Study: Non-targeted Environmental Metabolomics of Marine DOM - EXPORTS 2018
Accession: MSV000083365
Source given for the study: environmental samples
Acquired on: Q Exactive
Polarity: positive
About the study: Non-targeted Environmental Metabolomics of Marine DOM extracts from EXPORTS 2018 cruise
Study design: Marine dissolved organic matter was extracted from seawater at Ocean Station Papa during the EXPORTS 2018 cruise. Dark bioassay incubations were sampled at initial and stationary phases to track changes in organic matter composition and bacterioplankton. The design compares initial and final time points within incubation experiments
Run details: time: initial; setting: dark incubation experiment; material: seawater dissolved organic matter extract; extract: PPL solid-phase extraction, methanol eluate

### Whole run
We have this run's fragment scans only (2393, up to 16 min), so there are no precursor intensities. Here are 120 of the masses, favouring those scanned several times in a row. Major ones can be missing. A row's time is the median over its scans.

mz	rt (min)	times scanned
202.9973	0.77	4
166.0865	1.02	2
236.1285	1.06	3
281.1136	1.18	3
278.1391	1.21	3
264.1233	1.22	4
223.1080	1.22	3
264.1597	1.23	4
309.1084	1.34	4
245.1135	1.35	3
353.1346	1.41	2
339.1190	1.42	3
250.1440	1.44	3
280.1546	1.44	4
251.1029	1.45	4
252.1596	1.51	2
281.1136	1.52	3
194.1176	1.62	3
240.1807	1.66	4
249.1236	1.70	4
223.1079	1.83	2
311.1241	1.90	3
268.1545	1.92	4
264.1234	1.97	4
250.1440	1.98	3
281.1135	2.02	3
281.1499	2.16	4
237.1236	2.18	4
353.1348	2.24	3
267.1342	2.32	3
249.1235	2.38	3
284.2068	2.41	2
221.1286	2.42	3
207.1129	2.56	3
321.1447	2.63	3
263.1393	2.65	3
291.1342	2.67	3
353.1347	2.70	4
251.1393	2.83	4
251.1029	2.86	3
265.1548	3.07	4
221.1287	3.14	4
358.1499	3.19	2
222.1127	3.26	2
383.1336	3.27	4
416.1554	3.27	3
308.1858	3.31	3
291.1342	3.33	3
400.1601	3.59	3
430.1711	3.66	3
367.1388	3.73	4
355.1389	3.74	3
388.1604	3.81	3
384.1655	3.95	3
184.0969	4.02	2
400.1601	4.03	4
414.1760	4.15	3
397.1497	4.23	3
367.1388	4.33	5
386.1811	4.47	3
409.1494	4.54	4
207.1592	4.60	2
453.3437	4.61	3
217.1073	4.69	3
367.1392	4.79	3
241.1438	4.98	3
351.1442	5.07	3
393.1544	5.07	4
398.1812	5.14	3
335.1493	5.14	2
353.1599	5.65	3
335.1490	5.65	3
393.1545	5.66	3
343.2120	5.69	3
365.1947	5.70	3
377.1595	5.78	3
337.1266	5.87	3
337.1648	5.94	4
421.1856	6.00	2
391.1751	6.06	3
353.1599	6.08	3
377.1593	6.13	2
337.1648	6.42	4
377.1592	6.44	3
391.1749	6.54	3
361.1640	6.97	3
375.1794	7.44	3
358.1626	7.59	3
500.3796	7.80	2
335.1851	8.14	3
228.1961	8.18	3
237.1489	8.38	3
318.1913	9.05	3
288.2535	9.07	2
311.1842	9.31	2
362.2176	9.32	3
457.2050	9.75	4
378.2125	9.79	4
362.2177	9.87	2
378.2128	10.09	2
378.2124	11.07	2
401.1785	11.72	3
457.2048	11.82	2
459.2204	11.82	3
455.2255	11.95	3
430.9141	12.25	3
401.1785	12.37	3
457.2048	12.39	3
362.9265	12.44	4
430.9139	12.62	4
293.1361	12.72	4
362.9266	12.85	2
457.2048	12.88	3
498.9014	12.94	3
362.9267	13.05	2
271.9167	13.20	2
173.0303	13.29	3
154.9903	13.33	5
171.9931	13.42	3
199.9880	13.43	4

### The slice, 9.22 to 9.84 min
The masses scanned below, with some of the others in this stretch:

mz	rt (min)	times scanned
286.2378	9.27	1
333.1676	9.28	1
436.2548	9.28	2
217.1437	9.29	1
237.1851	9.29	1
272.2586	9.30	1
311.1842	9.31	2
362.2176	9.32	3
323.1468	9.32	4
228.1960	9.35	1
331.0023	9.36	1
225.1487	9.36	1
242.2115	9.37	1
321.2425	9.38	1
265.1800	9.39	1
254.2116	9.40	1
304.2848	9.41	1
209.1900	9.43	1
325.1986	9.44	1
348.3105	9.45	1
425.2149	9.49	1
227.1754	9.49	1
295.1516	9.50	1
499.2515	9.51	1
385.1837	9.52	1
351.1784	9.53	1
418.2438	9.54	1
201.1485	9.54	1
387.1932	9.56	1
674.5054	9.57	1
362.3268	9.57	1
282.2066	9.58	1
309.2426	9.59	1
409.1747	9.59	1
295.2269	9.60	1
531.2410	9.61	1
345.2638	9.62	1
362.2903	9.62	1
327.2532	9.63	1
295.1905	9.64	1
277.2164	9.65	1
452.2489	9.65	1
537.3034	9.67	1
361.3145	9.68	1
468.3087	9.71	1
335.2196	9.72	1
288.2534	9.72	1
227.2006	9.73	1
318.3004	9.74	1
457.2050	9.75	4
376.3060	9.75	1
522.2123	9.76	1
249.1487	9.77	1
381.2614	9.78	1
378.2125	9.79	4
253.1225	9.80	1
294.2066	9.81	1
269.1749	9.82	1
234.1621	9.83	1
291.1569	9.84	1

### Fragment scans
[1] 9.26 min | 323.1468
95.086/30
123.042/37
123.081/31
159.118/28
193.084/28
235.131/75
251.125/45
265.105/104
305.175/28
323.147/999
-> Best ion formula, uncertain: C15H24NaO6+. Confidence 0.89.
Peaks:
95.086 = C7H11+
123.042 = C5H8NaO2+
159.118 = C12H15+
193.084 = C9H14NaO3+ (C6H10O3 lost)
235.131 = C12H20NaO3+ (C3H4O3 lost)
251.125 = C12H20NaO4+ (C3H4O2 lost)
265.105 = C12H18NaO5+ (C3H6O lost)
323.147 = C15H24NaO6+ (precursor)

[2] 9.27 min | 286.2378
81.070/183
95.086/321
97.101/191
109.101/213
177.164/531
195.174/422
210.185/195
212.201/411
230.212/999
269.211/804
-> The ion is C16H32NO3+. Confidence 0.97.
Peaks:
81.070 = C6H9+
95.086 = C7H11+ (C9H21NO3 lost)
97.101 = C7H13+ (C9H19NO3 lost)
109.101 = C8H13+ (C8H19NO3 lost)
177.164 = C13H21+
195.174 = C13H23O+ (C3H9NO2 lost)
210.185 = C13H24NO+ (C3H8O2 lost)
212.201 = C13H26NO+ (C3H6O2 lost)
230.212 = C13H28NO2+ (C3H4O lost)
269.211 = C16H29O3+ (NH3 lost)

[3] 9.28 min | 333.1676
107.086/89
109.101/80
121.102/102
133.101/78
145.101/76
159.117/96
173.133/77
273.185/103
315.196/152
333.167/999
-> Likely formula C17H26O5 ([M+Na]+, ion C17H26NaO5+). Another ion of the same compound would help confirm this. Confidence 0.78.
Peaks:
107.086 = C8H11+
109.101 = C8H13+
121.102 = C9H13+
133.101 = C10H13+
145.101 = C11H13+ (C6H13NaO5 lost)
159.117 = C12H15+ (C5H11NaO5 lost)
173.133 = C13H17+ (C4H9NaO5 lost)
333.167 = C17H26NaO5+ (precursor)

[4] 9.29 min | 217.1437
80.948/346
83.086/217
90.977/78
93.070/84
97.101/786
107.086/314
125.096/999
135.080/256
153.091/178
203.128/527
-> [M+H]+ of C11H20O4; best candidate, uncertain: Dimethyl azelate, COC(=O)CCCCCCCC(=O)OC. Confidence 0.70.
Structure candidates for C11H20O4 [M+H]+, most likely first:
Dimethyl azelate, COC(=O)CCCCCCCC(=O)OC, p=70%
10-Methoxy-10-oxodecanoic acid, COC(=O)CCCCCCCCC(=O)O, p=4%
none of these, p=26%
Peaks:
83.086 = C6H11+ (C5H10O4 lost)
93.070 = C7H9+
97.101 = C7H13+ (C4H8O4 lost)
107.086 = C8H11+
125.096 = C8H13O+ (C3H8O3 lost)
135.080 = C9H11O+
153.091 = C9H13O2+
203.128 = C10H19O4+ (CH2 lost)

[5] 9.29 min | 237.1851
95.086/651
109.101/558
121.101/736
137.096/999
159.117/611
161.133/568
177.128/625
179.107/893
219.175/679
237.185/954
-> The ion is C15H25O2+. Confidence 1.00.
Peaks:
95.086 = C7H11+ (C8H14O2 lost)
109.101 = C8H13+ (C7H12O2 lost)
121.101 = C9H13+ (C6H12O2 lost)
137.096 = C9H13O+ (C6H12O lost)
159.117 = C12H15+
161.133 = C12H17+ (C3H8O2 lost)
177.128 = C12H17O+ (C3H8O lost)
179.107 = C11H15O2+ (C4H10 lost)
219.175 = C15H23O+ (H2O lost)
237.185 = C15H25O2+ (precursor)

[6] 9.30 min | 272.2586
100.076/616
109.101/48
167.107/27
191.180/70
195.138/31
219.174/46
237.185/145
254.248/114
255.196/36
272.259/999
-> Likely formula C16H33NO2 ([M+H]+, ion C16H34NO2+). Confidence 0.85.
Peaks:
100.076 = C5H10NO+ (C11H24O lost)
109.101 = C8H13+
191.180 = C14H23+
254.248 = C16H32NO+ (H2O lost)
272.259 = C16H34NO2+ (precursor)

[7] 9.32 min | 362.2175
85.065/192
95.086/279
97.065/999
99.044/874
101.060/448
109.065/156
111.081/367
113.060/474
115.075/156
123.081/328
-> Likely formula C17H28O7 ([M+NH4]+, ion C17H32NO7+). Confidence 0.84.
Peaks:
85.065 = C5H9O+
95.086 = C7H11+
97.065 = C6H9O+
99.044 = C5H7O2+
101.060 = C5H9O2+
109.065 = C7H9O+
111.081 = C7H11O+
113.060 = C6H9O2+
115.075 = C6H11O2+

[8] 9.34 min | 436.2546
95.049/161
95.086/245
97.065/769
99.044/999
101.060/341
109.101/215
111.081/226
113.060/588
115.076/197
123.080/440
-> Likely formula C20H34O9 ([M+NH4]+, ion C20H38NO9+). Confidence 0.85.
Peaks:
95.049 = C6H7O+
95.086 = C7H11+
97.065 = C6H9O+
99.044 = C5H7O2+
101.060 = C5H9O2+
109.101 = C8H13+
111.081 = C7H11O+
113.060 = C6H9O2+
115.076 = C6H11O2+

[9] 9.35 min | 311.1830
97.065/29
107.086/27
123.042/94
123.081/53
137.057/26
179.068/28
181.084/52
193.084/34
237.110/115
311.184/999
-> Low-mass fragments fit 107.086 C8H11+, 97.065 C6H9O+.

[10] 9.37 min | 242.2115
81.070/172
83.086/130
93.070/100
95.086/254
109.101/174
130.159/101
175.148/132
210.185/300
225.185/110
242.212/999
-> The ion is C14H28NO2+. Confidence 1.00.
Peaks:
81.070 = C6H9+ (C8H19NO2 lost)
83.086 = C6H11+ (C8H17NO2 lost)
93.070 = C7H9+
95.086 = C7H11+ (C7H17NO2 lost)
109.101 = C8H13+ (C6H15NO2 lost)
130.159 = C8H20N+ (C6H8O2 lost)
175.148 = C13H19+
210.185 = C13H24NO+ (CH4O lost)
225.185 = C14H25O2+ (NH3 lost)
242.212 = C14H28NO2+ (precursor)

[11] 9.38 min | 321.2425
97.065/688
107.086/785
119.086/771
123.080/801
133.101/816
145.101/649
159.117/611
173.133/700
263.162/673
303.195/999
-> Likely formula C20H32O3 ([M+H]+, ion C20H33O3+). Confidence 0.92.
Peaks:
97.065 = C6H9O+
107.086 = C8H11+
119.086 = C9H11+
133.101 = C10H13+ (C10H20O3 lost)
145.101 = C11H13+ (C9H20O3 lost)
159.117 = C12H15+ (C8H18O3 lost)
173.133 = C13H17+ (C7H16O3 lost)

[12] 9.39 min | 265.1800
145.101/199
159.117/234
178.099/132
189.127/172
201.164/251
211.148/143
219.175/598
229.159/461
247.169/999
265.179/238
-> Level 3: related to the [M+H]+ ion of Damsin, C=C1C(=O)OC2C1CCC(C)C1CCC(=O)C12C, with +CH4 (+16.0313 Da). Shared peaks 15, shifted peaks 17. That gives C16H24O3 ([M+H]+). Treat the relationship as a lead only.
Peaks:
145.101 = C11H13+ (C5H12O3 lost)
159.117 = C12H15+ (C4H10O3 lost)
189.127 = C13H17O+ (C3H8O2 lost)
201.164 = C15H21+ (CH2O2 + H2O lost)
211.148 = C16H19+ (3 H2O lost)
219.175 = C15H23O+ (CH2O2 lost)
229.159 = C16H21O+ (2 H2O lost)
247.169 = C16H23O2+ (H2O lost)
265.179 = C16H25O3+ (precursor)

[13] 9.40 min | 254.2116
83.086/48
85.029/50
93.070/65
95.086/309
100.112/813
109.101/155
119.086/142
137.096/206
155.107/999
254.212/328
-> The ion is C15H28NO2+. Confidence 0.99.
Peaks:
83.086 = C6H11+ (C9H17NO2 lost)
85.029 = C4H5O2+ (C11H23N lost)
93.070 = C7H9+ (C8H19NO2 lost)
95.086 = C7H11+ (C8H17NO2 lost)
100.112 = C6H14N+ (C9H14O2 lost)
109.101 = C8H13+ (C7H15NO2 lost)
119.086 = C9H11+
137.096 = C9H13O+ (C6H15NO lost)
155.107 = C9H15O2+ (C6H13N lost)
254.212 = C15H28NO2+ (precursor)

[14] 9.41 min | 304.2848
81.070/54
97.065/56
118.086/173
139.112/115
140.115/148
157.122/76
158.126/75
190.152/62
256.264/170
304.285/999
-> Best ion formula, uncertain: C17H38NO3+. Confidence 0.62.
Peaks:
81.070 = C6H9+
97.065 = C6H9O+
118.086 = C5H12NO2+ (C12H26O lost)
139.112 = C9H15O+
157.122 = C9H17O2+
256.264 = C16H34NO+ (CH4O2 lost)
304.285 = C17H38NO3+ (precursor)

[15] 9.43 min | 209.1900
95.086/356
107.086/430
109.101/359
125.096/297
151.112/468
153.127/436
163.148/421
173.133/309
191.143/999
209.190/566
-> Likely formula C14H24O ([M+H]+, ion C14H25O+). Confidence 0.85.
Peaks:
95.086 = C7H11+ (C7H14O lost)
107.086 = C8H11+ (C6H14O lost)
109.101 = C8H13+ (C6H12O lost)
125.096 = C8H13O+ (C6H12 lost)
151.112 = C10H15O+ (C4H10 lost)
153.127 = C10H17O+ (C4H8 lost)
163.148 = C12H19+ (C2H6O lost)
209.190 = C14H25O+ (precursor)

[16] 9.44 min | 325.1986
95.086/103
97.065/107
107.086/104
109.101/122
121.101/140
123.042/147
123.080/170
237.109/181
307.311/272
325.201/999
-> Low-mass fragments fit 121.101 C9H13+, 109.101 C8H13+, 107.086 C8H11+, 97.065 C6H9O+, 95.086 C7H11+.

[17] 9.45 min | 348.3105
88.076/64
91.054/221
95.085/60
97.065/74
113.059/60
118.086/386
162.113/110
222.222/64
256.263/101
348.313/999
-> Likely formula C19H41NO4 ([M+H]+, ion C19H42NO4+). Confidence 0.89.
Structure candidates for C19H41NO4 [M+H]+, most likely first:
1-[bis(2-hydroxyethyl)amino]-3-dodecoxypropan-2-ol, CCCCCCCCCCCCOCC(O)CN(CCO)CCO, p=21%
none of these, p=79%
Peaks:
88.076 = C4H10NO+
91.054 = C7H7+
95.085 = C7H11+
97.065 = C6H9O+
113.059 = C6H9O2+
118.086 = C5H12NO2+
162.113 = C7H16NO3+ (C12H26O lost)
256.263 = C16H34NO+ (C3H8O3 lost)
348.313 = C19H42NO4+ (precursor)

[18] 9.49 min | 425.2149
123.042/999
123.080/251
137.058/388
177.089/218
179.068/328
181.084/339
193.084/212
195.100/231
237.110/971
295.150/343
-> Likely formula C20H34O8 ([M+Na]+, ion C20H34NaO8+). Confidence 0.89.
Peaks:
123.042 = C5H8NaO2+
137.058 = C6H10NaO2+
177.089 = C9H14NaO2+
179.068 = C8H12NaO3+
181.084 = C8H14NaO3+
193.084 = C9H14NaO3+
237.110 = C11H18NaO4+ (C9H16O4 lost)

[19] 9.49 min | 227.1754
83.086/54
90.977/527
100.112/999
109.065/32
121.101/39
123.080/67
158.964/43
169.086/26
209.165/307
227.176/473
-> Likely formula C12H22N2O2 ([M+H]+, ion C12H23N2O2+). Confidence 0.83.
Structure candidates for C12H22N2O2 [M+H]+, most likely first:
1,8-diazacyclotetradecane-2,7-dione, O=C1CCCCC(=O)NCCCCCCN1, p=48%
none of these, p=52%
Peaks:
83.086 = C6H11+ (C6H12N2O2 lost)
100.112 = C6H14N+ (C6H9NO2 lost)
209.165 = C12H21N2O+ (H2O lost)
227.176 = C12H23N2O2+ (precursor)

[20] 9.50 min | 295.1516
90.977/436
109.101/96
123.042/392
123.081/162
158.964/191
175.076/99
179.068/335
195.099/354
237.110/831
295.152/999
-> Best ion formula, uncertain: C14H24NaO5+. Confidence 0.54.
Peaks:
109.101 = C8H13+ (C6H11NaO5 lost)
123.042 = C5H8NaO2+ (C9H16O3 lost)
175.076 = C11H11O2+
179.068 = C8H12NaO3+ (C6H12O2 lost)
195.099 = C9H16NaO3+ (C5H8O2 lost)
237.110 = C11H18NaO4+ (C3H6O lost)
295.152 = C14H24NaO5+ (precursor)

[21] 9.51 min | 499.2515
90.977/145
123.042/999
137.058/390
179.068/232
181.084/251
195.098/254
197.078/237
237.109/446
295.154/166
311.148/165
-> Best ion formula, uncertain: C23H40NaO10+. Confidence 0.75.
Peaks:
123.042 = C5H8NaO2+
137.058 = C6H10NaO2+
179.068 = C8H12NaO3+
181.084 = C8H14NaO3+
195.098 = C9H16NaO3+
197.078 = C8H14NaO4+
237.109 = C11H18NaO4+
295.154 = C16H23O5+

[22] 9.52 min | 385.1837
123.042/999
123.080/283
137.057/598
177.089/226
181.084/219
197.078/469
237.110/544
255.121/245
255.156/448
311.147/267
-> Best ion formula, uncertain: C17H30NaO8+. Confidence 0.62.
Peaks:
123.042 = C5H8NaO2+
137.057 = C6H10NaO2+
177.089 = C9H14NaO2+
181.084 = C8H14NaO3+
197.078 = C8H14NaO4+ (C9H16O4 lost)
237.110 = C11H18NaO4+ (C6H12O4 lost)
255.121 = C11H20NaO5+ (C6H10O3 lost)
255.156 = C12H24NaO4+ (C5H6O4 lost)
311.147 = C14H24NaO6+ (C3H6O2 lost)

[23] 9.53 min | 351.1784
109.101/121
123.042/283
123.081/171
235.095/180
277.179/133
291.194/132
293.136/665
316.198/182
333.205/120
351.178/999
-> Likely formula C17H28O6 ([M+Na]+, ion C17H28NaO6+). This scan alone may not settle the call. Confidence 0.82.
Peaks:
109.101 = C8H13+
123.042 = C5H8NaO2+
235.095 = C11H16NaO4+ (C6H12O2 lost)
293.136 = C14H22NaO5+ (C3H6O lost)
351.178 = C17H28NaO6+ (precursor)

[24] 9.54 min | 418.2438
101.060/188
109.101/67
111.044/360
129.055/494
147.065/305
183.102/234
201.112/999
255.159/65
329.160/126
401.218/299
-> The ion is C20H36NO8+. Confidence 1.00.
Peaks:
101.060 = C5H9O2+
109.101 = C8H13+
111.044 = C6H7O2+
129.055 = C6H9O3+
147.065 = C6H11O4+
183.102 = C10H15O3+
201.112 = C10H17O4+
255.159 = C14H23O4+ (C6H13NO4 lost)
329.160 = C16H25O7+ (C4H11NO lost)
401.218 = C20H33O8+ (NH3 lost)

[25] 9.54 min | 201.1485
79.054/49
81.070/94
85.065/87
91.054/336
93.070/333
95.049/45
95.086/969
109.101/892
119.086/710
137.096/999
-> Likely formula C11H20O3 ([M+H]+, ion C11H21O3+). Confidence 0.95.
Peaks:
79.054 = C6H7+
81.070 = C6H9+ (C5H12O3 lost)
85.065 = C5H9O+ (C6H12O2 lost)
91.054 = C7H7+
93.070 = C7H9+
95.049 = C6H7O+
95.086 = C7H11+ (C4H10O3 lost)
109.101 = C8H13+ (C3H8O3 lost)
119.086 = C9H11+
137.096 = C9H13O+

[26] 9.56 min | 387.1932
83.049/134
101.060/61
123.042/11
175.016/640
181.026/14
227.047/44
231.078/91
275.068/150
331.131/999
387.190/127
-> Ranked ion formulas (unconfirmed): C19H32O6P+, score 0.59; C24H28NaO3+, score 0.10. Assuming C19H32O6P+: peaks explained: 331.131 C15H24O6P+, 275.068 C11H16O6P+, 231.078 C10H16O4P+, 227.047 C10H12O4P+, 175.016 C6H8O4P+, 101.060 C5H9O2+, 83.049 C5H7O+. Neutral losses: C4H8 to 331.131.

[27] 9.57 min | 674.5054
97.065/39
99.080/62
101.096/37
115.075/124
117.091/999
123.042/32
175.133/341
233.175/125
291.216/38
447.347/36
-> Likely PPG (11), CC(O)COC(C)COC(C)COC(C)COC(C)COC(C)COC(C)COC(C)COC(C)COC(C)COC(C)CO (C33H68O12, [M+NH4]+). Confidence 0.71.
Structure candidates for C33H68O12 [M+NH4]+, most likely first:
PPG (11), CC(O)COC(C)COC(C)COC(C)COC(C)COC(C)COC(C)COC(C)COC(C)COC(C)COC(C)CO, p=71%
none of these, p=29%
Peaks:
99.080 = C6H11O+
115.075 = C6H11O2+
117.091 = C6H13O2+
175.133 = C9H19O3+
233.175 = C12H25O4+

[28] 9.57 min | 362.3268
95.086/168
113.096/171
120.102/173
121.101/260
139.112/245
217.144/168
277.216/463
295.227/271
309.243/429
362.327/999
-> Likely formula C20H44NO4 ([M]+, ion C20H44NO4+). Confidence 0.87.
Peaks:
95.086 = C7H11+
113.096 = C7H13O+
120.102 = C5H14NO2+
121.101 = C9H13+
139.112 = C9H15O+
362.327 = C20H44NO4+ (precursor)

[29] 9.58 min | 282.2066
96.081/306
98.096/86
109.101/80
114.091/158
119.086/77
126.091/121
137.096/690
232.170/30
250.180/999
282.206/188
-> The ion is C16H28NO3+. Confidence 0.99.
Peaks:
96.081 = C6H10N+ (C10H18O3 lost)
98.096 = C6H12N+ (C10H16O3 lost)
109.101 = C8H13+ (C8H15NO3 lost)
114.091 = C6H12NO+ (C10H16O2 lost)
119.086 = C9H11+ (C7H17NO3 lost)
126.091 = C7H12NO+ (C9H16O2 lost)
137.096 = C9H13O+ (C7H15NO2 lost)
250.180 = C15H24NO2+ (CH4O lost)
282.206 = C16H28NO3+ (precursor)

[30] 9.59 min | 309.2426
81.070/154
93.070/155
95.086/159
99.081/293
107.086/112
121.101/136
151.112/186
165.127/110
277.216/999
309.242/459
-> The ion is C19H33O3+. Confidence 1.00.
Peaks:
81.070 = C6H9+
93.070 = C7H9+
95.086 = C7H11+
99.081 = C6H11O+
107.086 = C8H11+
121.101 = C9H13+ (C10H20O3 lost)
151.112 = C10H15O+ (C9H18O2 lost)
165.127 = C11H17O+ (C8H16O2 lost)
277.216 = C18H29O2+ (CH4O lost)
309.242 = C19H33O3+ (precursor)

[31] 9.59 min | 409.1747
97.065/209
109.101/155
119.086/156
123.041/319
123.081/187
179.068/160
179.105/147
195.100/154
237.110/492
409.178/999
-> Low-mass fragments fit 119.086 C9H11+, 109.101 C8H13+, 97.065 C6H9O+.

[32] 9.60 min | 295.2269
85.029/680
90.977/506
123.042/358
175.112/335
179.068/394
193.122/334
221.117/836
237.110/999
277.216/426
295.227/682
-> The ion is C18H31O3+. This scan alone may not settle the call. Confidence 0.98.
Peaks:
85.029 = C4H5O2+
193.122 = C12H17O2+ (C6H14O lost)
277.216 = C18H29O2+ (H2O lost)
295.227 = C18H31O3+ (precursor)

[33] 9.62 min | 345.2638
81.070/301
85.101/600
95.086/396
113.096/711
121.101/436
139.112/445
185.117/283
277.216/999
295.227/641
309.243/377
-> Tentatively the lipid FA 18:1;O3 methyl ester (C19H36O5, [M+H]+). Confidence 0.54.
Peaks:
81.070 = C6H9+
85.101 = C6H13+
95.086 = C7H11+
113.096 = C7H13O+
121.101 = C9H13+
139.112 = C9H15O+
185.117 = C10H17O3+ (C9H20O2 lost)
277.216 = C18H29O2+
295.227 = C18H31O3+
309.243 = C19H33O3+ (2 H2O lost)

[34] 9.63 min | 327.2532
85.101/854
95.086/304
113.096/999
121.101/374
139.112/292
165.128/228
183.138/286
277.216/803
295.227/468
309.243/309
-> Elutes with scan 33, and the two masses fit one molecule, C19H36O5, as [M+H]+ there and [M+H-H2O]+ here. The ion is then C19H35O4+.
Peaks:
85.101 = C6H13+
95.086 = C7H11+
113.096 = C7H13O+
121.101 = C9H13+
139.112 = C9H15O+ (C10H20O3 lost)
165.128 = C11H17O+ (C8H18O3 lost)
183.138 = C11H19O2+ (C8H16O2 lost)
277.216 = C18H29O2+
295.227 = C18H31O3+ (CH4O lost)
309.243 = C19H33O3+ (H2O lost)

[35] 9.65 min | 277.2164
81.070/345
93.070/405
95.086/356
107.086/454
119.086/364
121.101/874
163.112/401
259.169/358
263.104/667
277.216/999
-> The ion is C18H29O2+. Confidence 1.00.
Peaks:
81.070 = C6H9+ (C12H20O2 lost)
93.070 = C7H9+ (C11H20O2 lost)
95.086 = C7H11+ (C11H18O2 lost)
107.086 = C8H11+ (C10H18O2 lost)
119.086 = C9H11+ (C9H18O2 lost)
121.101 = C9H13+ (C9H16O2 lost)
163.112 = C11H15O+ (C7H14O lost)
277.216 = C18H29O2+ (precursor)

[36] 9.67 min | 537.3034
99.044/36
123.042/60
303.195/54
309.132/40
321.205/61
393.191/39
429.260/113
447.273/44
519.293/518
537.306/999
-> Likely formula C27H46O9 ([M+Na]+, ion C27H46NaO9+). Confidence 0.94.
Peaks:
99.044 = C5H7O2+
123.042 = C5H8NaO2+
447.273 = C24H40NaO6+ (C3H6O3 lost)
519.293 = C27H44NaO8+ (H2O lost)
537.306 = C27H46NaO9+ (precursor)

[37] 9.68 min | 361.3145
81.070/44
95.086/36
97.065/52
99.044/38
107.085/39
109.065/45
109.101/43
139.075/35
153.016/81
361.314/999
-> Low-mass fragments fit 109.101 C8H13+, 109.065 C7H9O+, 107.085 C8H11+, 99.044 C5H7O2+, 97.065 C6H9O+, 95.086 C7H11+, 81.070 C6H9+.

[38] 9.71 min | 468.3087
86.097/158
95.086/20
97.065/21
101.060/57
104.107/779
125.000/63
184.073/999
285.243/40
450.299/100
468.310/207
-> LPC 14:0, C22H46NO7P, [M+H]+; lysophosphatidylcholine by its class-specific fragments. The spectrum gives chain length, not branching or attachment site.
Peaks:
86.097 = C5H12N+
101.060 = C5H9O2+
104.107 = C5H14NO+
125.000 = C2H6O4P+
184.073 = C5H15NO4P+
450.299 = C22H45NO6P+ (H2O lost)
468.310 = C22H47NO7P+ (precursor)

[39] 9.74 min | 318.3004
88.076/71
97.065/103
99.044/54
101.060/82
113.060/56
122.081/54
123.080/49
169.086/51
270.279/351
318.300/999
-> The ion is C18H40NO3+. Confidence 0.98.
Peaks:
88.076 = C4H10NO+
97.065 = C6H9O+
99.044 = C5H7O2+
101.060 = C5H9O2+
113.060 = C6H9O2+
122.081 = C4H12NO3+ (C14H28 lost)
270.279 = C17H36NO+ (CH4O2 lost)
318.300 = C18H40NO3+ (precursor)

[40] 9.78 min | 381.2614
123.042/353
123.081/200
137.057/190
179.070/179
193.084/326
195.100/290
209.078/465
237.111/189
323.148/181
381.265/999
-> Unknown.

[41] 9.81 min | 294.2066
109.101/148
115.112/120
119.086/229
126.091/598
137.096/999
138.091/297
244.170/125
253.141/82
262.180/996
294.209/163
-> The ion is C17H28NO3+. Confidence 0.99.
Peaks:
109.101 = C8H13+ (C9H15NO3 lost)
115.112 = C7H15O+ (C10H13NO2 lost)
119.086 = C9H11+ (C8H17NO3 lost)
126.091 = C7H12NO+ (C10H16O2 lost)
137.096 = C9H13O+ (C8H15NO2 lost)
138.091 = C8H12NO+ (C9H16O2 lost)
244.170 = C16H22NO+
262.180 = C16H24NO2+ (CH4O lost)
294.209 = C17H28NO3+ (precursor)

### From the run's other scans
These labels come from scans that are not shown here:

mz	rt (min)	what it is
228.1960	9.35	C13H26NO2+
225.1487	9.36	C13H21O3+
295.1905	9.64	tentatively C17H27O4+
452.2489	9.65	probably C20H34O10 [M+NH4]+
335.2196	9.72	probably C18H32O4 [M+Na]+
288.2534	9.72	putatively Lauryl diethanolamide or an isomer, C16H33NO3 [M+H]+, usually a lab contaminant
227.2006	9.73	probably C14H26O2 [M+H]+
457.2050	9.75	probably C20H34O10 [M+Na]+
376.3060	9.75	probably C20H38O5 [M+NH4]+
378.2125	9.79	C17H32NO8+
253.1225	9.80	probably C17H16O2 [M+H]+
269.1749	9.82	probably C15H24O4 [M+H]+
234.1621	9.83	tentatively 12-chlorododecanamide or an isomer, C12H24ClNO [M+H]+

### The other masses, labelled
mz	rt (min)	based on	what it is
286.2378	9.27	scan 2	C16H32NO3+
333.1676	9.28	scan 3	probably C17H26O5 [M+Na]+
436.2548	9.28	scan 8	probably C20H34O9 [M+NH4]+
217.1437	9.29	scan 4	tentatively Dimethyl azelate, C11H20O4 [M+H]+
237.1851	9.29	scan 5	C15H25O2+
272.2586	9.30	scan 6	probably C16H33NO2 [M+H]+
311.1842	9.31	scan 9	no label
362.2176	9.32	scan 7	probably C17H28O7 [M+NH4]+
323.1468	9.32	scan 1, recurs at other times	tentatively C15H24NaO6+ (perhaps background, or a peak's tail)
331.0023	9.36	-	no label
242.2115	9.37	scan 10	C14H28NO2+
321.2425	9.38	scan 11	probably C20H32O3 [M+H]+
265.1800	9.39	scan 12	probably C16H24O3 [M+H]+
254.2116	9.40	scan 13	C15H28NO2+
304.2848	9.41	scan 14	tentatively C17H38NO3+
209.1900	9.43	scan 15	probably C14H24O [M+H]+
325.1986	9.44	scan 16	no label
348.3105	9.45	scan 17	probably C19H41NO4 [M+H]+
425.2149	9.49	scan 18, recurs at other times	probably C20H34O8 [M+Na]+ (perhaps background, or a peak's tail)
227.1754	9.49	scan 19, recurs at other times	probably C12H22N2O2 [M+H]+ (perhaps background, or a peak's tail)
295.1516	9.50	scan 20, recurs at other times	tentatively C14H24NaO5+ (perhaps background, or a peak's tail)
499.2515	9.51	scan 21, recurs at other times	tentatively C23H40NaO10+ (perhaps background, or a peak's tail)
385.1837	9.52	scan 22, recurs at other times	tentatively C17H30NaO8+ (perhaps background, or a peak's tail)
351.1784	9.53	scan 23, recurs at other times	probably C17H28O6 [M+Na]+ (perhaps background, or a peak's tail)
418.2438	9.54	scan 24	C20H36NO8+
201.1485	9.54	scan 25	probably C11H20O3 [M+H]+
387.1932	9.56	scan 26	no label
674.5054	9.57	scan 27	likely PPG (11), C33H68O12 [M+NH4]+, usually a lab contaminant
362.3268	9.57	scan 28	probably C20H44NO4 [M]+
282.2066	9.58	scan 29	C16H28NO3+
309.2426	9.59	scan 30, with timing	probably [M+H-2H2O]+ of the molecule that gives 345.2638 (tentatively FA 18:1;O3 methyl ester)
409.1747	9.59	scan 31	no label
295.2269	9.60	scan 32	probably C18H31O3+
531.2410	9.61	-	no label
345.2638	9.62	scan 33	tentatively FA 18:1;O3 methyl ester, C19H36O5 [M+H]+
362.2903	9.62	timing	probably [M+NH4]+ of the molecule that gives 345.2638 (tentatively FA 18:1;O3 methyl ester)
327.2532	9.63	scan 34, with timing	probably [M+H-H2O]+ of the molecule that gives 345.2638 (tentatively FA 18:1;O3 methyl ester)
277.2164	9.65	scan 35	C18H29O2+
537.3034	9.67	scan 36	probably C27H46O9 [M+Na]+
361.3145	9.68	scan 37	no label
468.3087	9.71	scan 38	LPC 14:0, C22H46NO7P [M+H]+
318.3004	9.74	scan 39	C18H40NO3+
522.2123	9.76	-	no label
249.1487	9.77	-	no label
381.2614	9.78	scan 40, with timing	probably [M+Na]+ of the molecule that gives 376.3060 (C20H38O5)
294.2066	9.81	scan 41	C17H28NO3+
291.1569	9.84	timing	probably [M+Na]+ of the molecule that gives 269.1749 (C15H24O4)

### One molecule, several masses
- At 9.62 min, 4 masses probably come from one molecule, tentatively FA 18:1;O3 methyl ester (C19H36O5): 345.2638 [M+H]+, 362.2903 [M+NH4]+, 327.2532 [M+H-H2O]+ and 309.2426 [M+H-2H2O]+.
- At 9.75 min, 2 masses probably come from one molecule, C20H38O5: 376.3060 [M+NH4]+ and 381.2614 [M+Na]+.
- At 9.82 min, 2 masses probably come from one molecule, C15H24O4: 269.1749 [M+H]+ and 291.1569 [M+Na]+.